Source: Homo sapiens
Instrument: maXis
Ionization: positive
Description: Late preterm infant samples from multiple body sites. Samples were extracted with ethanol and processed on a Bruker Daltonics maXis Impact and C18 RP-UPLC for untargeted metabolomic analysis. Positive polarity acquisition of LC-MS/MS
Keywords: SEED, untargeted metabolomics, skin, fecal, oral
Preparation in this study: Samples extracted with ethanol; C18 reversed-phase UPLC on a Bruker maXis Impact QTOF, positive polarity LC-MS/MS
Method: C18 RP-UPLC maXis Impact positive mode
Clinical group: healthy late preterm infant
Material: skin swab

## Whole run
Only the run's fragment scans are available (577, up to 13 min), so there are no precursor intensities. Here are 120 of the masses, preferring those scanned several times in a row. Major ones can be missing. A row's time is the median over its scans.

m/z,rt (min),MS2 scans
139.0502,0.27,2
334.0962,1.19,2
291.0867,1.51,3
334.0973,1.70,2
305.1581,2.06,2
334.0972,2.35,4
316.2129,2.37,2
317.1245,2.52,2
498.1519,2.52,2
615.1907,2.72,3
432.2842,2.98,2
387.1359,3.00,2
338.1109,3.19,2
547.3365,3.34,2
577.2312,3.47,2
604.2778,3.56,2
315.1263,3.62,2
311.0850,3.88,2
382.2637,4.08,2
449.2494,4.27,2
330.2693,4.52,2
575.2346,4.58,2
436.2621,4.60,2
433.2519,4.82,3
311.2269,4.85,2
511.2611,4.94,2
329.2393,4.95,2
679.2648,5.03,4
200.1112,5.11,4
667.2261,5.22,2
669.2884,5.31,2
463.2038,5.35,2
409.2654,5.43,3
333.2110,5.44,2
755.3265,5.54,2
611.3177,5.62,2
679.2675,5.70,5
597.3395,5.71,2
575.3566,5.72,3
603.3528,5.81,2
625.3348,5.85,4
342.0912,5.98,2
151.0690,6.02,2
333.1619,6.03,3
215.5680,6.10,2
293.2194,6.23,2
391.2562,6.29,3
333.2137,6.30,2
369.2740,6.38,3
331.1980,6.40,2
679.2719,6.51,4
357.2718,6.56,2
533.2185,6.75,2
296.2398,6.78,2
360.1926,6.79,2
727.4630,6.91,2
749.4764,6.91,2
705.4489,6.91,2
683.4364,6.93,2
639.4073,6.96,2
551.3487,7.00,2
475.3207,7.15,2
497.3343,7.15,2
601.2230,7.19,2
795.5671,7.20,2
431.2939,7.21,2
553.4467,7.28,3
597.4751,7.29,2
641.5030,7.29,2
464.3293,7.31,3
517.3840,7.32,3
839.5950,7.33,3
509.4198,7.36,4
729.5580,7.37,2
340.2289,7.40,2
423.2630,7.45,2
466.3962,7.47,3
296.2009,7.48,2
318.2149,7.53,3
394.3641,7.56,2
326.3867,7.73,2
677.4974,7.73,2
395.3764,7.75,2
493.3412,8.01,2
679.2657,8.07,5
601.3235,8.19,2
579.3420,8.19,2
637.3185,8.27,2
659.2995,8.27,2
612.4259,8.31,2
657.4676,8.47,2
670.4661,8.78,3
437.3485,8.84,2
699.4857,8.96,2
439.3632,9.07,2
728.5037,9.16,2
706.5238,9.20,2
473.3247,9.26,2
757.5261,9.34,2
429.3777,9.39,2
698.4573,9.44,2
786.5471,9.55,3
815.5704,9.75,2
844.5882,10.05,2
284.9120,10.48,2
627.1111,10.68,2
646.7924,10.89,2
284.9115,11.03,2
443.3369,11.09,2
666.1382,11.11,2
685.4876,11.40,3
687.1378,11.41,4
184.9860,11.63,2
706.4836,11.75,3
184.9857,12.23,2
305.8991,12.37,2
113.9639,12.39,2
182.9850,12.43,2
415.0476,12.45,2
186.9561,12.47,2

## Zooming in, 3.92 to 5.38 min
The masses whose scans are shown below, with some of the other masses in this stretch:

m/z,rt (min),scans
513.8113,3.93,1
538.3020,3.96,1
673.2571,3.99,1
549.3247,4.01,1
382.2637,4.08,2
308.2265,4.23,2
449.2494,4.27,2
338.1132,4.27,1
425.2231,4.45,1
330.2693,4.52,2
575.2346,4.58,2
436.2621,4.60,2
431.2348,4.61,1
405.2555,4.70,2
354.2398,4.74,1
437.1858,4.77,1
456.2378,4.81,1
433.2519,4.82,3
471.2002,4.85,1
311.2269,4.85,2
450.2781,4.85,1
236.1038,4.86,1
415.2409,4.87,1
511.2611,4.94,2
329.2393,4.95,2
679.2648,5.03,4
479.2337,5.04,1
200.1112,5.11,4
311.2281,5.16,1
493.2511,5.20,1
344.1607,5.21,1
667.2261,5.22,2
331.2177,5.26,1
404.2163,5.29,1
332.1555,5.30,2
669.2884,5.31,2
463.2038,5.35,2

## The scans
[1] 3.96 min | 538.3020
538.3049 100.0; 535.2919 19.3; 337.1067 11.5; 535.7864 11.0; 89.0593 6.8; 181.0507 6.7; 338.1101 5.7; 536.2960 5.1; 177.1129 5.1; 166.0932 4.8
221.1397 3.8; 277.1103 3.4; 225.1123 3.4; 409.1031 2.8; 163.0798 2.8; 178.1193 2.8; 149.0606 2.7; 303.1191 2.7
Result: Best ion formula, uncertain: C26H45NNaO9+. This ion alone may not settle the call.

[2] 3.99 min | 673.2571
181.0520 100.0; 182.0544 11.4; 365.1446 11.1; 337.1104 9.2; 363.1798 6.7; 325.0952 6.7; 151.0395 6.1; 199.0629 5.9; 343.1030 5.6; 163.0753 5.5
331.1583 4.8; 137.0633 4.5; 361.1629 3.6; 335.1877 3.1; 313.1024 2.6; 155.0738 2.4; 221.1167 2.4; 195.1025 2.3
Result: Likely formula C34H40O14 ([M+H]+, ion C34H41O14+). This scan alone may not settle the call.
Peaks: 365.1446 C15H25O10+ | 363.1798 C20H27O6+ | 343.1030 C15H19O9+ | 325.0952 C15H17O8+ | 181.0520 C9H9O4+ | 163.0753 C10H11O2+ | 151.0395 C8H7O3+

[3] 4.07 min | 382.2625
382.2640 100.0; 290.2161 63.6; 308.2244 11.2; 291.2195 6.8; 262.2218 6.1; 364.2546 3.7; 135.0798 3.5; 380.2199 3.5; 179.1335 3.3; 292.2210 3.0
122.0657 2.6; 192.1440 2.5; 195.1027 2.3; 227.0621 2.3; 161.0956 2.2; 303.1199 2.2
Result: Best ion formula, uncertain: C21H36NO5+. This scan alone may not settle the call.

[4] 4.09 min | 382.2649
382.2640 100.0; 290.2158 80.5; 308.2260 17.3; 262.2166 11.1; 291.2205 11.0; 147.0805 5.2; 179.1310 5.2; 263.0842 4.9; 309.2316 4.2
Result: Best ion formula, uncertain: C21H36NO5+.

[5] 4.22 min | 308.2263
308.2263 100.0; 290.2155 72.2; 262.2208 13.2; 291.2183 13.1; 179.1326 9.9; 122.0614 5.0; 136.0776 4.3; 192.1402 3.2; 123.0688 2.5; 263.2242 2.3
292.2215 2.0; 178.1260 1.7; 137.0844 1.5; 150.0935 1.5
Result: Likely formula C18H29NO3 ([M+H]+, ion C18H30NO3+).

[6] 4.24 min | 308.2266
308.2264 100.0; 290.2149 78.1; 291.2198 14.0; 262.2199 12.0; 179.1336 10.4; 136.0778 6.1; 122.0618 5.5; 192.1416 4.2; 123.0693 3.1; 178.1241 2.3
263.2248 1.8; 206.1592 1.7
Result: Precursor loses H2O to 290.2149, CH2O2 to 262.2199. Tentative formulas, best first: C15H34NO3S+, score 0.10. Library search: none.

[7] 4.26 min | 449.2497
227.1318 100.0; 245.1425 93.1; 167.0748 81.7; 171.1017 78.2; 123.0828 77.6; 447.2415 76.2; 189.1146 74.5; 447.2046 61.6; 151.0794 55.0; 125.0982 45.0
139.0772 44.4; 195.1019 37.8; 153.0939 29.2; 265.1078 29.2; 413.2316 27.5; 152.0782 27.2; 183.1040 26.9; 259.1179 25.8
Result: Precursor loses 2 H2O to 413.2316. Fragments with one fitting formula: 125.0982 C8H13O+. No formula scored well. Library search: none.

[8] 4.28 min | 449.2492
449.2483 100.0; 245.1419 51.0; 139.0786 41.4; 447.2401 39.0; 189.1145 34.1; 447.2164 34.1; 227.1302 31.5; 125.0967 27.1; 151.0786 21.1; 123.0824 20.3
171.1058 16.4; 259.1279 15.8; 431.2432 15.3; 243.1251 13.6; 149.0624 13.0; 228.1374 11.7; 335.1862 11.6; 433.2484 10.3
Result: Fragments with one fitting formula: 123.0824 C8H11O+. No formula scored well. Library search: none.

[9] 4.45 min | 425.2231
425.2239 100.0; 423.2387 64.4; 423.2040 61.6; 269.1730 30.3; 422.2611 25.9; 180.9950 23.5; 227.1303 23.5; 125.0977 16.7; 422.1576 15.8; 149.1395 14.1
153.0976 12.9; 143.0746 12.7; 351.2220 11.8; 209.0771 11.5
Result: Precursor loses C2H2O3 to 351.2220. Fragments with one fitting formula: 149.1395 C5H17N4O+. No formula scored well. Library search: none.

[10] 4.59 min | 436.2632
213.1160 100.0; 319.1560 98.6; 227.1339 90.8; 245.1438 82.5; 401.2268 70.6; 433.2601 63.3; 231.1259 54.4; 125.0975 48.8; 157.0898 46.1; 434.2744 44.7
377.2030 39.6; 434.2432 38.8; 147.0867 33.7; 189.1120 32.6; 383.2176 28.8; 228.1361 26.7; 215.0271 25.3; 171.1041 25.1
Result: Precursor loses H2O + NH3 to 401.2268. No formula scored well. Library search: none.

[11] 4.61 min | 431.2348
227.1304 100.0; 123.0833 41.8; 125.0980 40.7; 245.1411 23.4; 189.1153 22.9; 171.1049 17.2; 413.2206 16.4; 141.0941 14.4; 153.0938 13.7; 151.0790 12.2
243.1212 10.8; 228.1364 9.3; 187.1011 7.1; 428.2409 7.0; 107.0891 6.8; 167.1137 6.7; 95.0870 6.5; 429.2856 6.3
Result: Fragments with one fitting formula: 125.0980 C8H13O+, 95.0870 C7H11+. No formula scored well. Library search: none.

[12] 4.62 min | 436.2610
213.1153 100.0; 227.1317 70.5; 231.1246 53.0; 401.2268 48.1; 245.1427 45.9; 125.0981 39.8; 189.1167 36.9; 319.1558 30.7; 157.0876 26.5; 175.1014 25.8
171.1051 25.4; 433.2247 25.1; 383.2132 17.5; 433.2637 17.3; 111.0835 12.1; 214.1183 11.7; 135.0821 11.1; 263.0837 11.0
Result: Precursor loses H2O + NH3 to 401.2268. Fragments with one fitting formula: 125.0981 C8H13O+. Tentative formulas, best first: C26H34N3O3+, score 0.31. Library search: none.

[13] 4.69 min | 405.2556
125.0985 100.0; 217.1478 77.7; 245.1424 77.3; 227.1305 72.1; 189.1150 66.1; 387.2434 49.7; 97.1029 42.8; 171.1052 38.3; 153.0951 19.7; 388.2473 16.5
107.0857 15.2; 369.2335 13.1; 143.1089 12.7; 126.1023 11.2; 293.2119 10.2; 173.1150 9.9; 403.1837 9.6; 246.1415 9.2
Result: Precursor loses H2O to 387.2434, 2 H2O to 369.2335. Fragments with one fitting formula: 97.1029 C7H13+. No formula scored well. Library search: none.

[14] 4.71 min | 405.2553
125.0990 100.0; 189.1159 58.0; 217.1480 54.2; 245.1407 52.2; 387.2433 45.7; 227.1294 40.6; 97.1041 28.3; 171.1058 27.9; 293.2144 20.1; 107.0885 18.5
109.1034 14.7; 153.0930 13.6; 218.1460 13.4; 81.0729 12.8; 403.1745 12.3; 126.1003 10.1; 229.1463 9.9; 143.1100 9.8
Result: Precursor loses H2O to 387.2433. No formula scored well. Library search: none.

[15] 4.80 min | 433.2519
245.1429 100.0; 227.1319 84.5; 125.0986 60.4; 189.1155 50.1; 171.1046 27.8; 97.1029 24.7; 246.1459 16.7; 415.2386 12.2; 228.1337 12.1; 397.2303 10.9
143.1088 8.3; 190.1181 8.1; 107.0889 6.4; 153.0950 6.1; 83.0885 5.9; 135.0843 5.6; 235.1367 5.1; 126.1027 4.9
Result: Precursor loses H2O to 415.2386, 2 H2O to 397.2303. Fragments with one fitting formula: 143.1088 C8H15O2+, 97.1029 C7H13+. No formula scored well. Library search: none.

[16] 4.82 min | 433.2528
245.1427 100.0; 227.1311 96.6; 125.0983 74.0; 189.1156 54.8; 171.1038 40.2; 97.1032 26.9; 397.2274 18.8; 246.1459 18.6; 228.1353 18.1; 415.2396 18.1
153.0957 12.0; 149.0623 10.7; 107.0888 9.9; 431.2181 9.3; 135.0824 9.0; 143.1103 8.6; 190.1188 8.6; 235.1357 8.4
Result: Precursor loses H2O to 415.2396. Fragments with one fitting formula: 97.1032 C7H13+. No formula scored well. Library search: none.

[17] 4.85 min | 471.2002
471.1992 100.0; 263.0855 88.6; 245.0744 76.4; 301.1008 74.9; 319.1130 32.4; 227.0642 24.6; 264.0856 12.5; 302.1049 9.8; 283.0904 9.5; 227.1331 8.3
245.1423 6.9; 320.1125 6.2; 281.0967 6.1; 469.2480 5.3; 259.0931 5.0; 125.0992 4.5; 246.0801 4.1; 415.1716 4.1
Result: Best ion formula, uncertain: C24H32NaO8+. This scan alone may not settle the call. Much of the strong signal is not assigned to this ion.

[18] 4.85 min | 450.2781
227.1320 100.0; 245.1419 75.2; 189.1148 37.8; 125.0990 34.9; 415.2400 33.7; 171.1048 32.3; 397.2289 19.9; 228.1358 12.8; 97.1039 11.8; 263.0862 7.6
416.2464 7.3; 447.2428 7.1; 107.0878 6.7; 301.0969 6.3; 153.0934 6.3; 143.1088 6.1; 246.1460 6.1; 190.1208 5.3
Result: Precursor loses H2O + NH3 to 415.2400. Fragments with one fitting formula: 143.1088 C8H15O2+. No formula scored well. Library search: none.

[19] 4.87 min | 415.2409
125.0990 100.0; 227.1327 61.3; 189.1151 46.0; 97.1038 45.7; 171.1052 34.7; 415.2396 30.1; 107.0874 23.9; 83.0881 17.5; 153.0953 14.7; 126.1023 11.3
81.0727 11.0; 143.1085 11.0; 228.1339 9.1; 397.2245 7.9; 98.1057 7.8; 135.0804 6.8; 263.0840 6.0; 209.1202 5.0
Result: Fragments with one fitting formula: 143.1085 C8H15O2+, 107.0874 C8H11+. No formula scored well. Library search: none.

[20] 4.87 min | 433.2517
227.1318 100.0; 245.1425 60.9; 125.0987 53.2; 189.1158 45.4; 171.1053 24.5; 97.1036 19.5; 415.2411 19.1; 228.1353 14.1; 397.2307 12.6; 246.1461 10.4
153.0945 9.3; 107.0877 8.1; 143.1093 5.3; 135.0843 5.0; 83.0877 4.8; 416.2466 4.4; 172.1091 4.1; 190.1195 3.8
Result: Precursor loses H2O to 415.2411, 2 H2O to 397.2307. No formula scored well. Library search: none.

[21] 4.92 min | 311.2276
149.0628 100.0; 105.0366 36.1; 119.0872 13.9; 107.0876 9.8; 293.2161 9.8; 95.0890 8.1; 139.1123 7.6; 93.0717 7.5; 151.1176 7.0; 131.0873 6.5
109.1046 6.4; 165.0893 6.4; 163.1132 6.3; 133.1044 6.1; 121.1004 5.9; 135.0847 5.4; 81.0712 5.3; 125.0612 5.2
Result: Fragments with one fitting formula: 107.0876 C8H11+, 93.0717 C7H9+, 81.0712 C6H9+. No formula scored well. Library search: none.

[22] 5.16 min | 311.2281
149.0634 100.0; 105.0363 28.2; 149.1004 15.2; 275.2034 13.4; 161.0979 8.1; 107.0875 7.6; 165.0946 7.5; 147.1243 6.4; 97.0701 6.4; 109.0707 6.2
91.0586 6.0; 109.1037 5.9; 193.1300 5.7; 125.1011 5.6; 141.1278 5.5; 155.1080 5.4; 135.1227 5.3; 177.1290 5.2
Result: Fragments with one fitting formula: 147.1243 C5H15N4O+, 107.0875 C8H11+. No formula scored well. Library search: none.

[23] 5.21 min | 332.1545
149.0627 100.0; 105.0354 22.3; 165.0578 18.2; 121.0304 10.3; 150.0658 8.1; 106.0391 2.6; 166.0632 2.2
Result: The ion is C18H22NO5+. Much of the strong signal is not assigned to this ion.

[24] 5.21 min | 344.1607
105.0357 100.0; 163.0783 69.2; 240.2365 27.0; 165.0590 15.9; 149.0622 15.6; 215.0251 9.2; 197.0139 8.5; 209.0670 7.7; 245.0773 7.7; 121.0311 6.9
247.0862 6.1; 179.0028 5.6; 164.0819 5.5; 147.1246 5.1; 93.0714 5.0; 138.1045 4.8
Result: Fragments with one fitting formula: 147.1246 C5H15N4O+, 93.0714 C7H9+. No formula scored well. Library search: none.

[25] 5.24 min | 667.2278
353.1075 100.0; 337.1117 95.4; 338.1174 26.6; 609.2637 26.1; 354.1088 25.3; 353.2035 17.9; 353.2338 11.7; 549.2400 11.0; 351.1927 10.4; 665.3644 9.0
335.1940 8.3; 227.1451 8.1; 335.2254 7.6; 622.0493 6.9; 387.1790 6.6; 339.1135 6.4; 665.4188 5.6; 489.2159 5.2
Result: Tentative formulas, best first: C35H36N2NaO10+, score 0.08. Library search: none.

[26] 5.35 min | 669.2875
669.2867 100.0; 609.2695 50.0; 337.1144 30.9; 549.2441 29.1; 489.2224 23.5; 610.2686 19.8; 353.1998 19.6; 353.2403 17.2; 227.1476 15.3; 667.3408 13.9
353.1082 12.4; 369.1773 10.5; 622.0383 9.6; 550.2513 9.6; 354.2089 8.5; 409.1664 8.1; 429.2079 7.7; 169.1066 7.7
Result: Precursor loses C2H4O2 to 609.2695, C6H12O6 to 489.2224. No formula scored well. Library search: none.

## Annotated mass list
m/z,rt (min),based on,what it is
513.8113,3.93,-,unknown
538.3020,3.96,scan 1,tentatively C26H45NNaO9+
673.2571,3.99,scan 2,probably C34H40O14 [M+H]+
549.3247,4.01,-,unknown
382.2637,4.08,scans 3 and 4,tentatively C21H36NO5+
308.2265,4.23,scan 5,probably C18H29NO3 [M+H]+
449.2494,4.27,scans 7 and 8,unknown
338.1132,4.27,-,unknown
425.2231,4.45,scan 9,unknown
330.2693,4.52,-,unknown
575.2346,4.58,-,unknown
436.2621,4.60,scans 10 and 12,unknown
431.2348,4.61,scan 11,unknown
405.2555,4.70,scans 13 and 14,unknown
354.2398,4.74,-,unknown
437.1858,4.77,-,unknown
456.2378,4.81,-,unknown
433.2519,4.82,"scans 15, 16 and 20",unknown
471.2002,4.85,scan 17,tentatively C24H32NaO8+ (the spectrum may be mixed)
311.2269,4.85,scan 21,unknown
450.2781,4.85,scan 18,unknown
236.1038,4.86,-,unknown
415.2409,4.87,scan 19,unknown
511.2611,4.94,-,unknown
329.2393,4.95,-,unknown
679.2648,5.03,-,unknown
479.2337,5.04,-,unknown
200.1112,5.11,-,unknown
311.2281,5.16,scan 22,unknown
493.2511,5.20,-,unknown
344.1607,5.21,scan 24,unknown
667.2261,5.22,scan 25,unknown
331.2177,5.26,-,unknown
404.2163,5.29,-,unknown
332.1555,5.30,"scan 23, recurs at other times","probably C18H22NO5+ (the spectrum may be mixed) (perhaps background, or a peak's tail)"
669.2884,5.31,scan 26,unknown
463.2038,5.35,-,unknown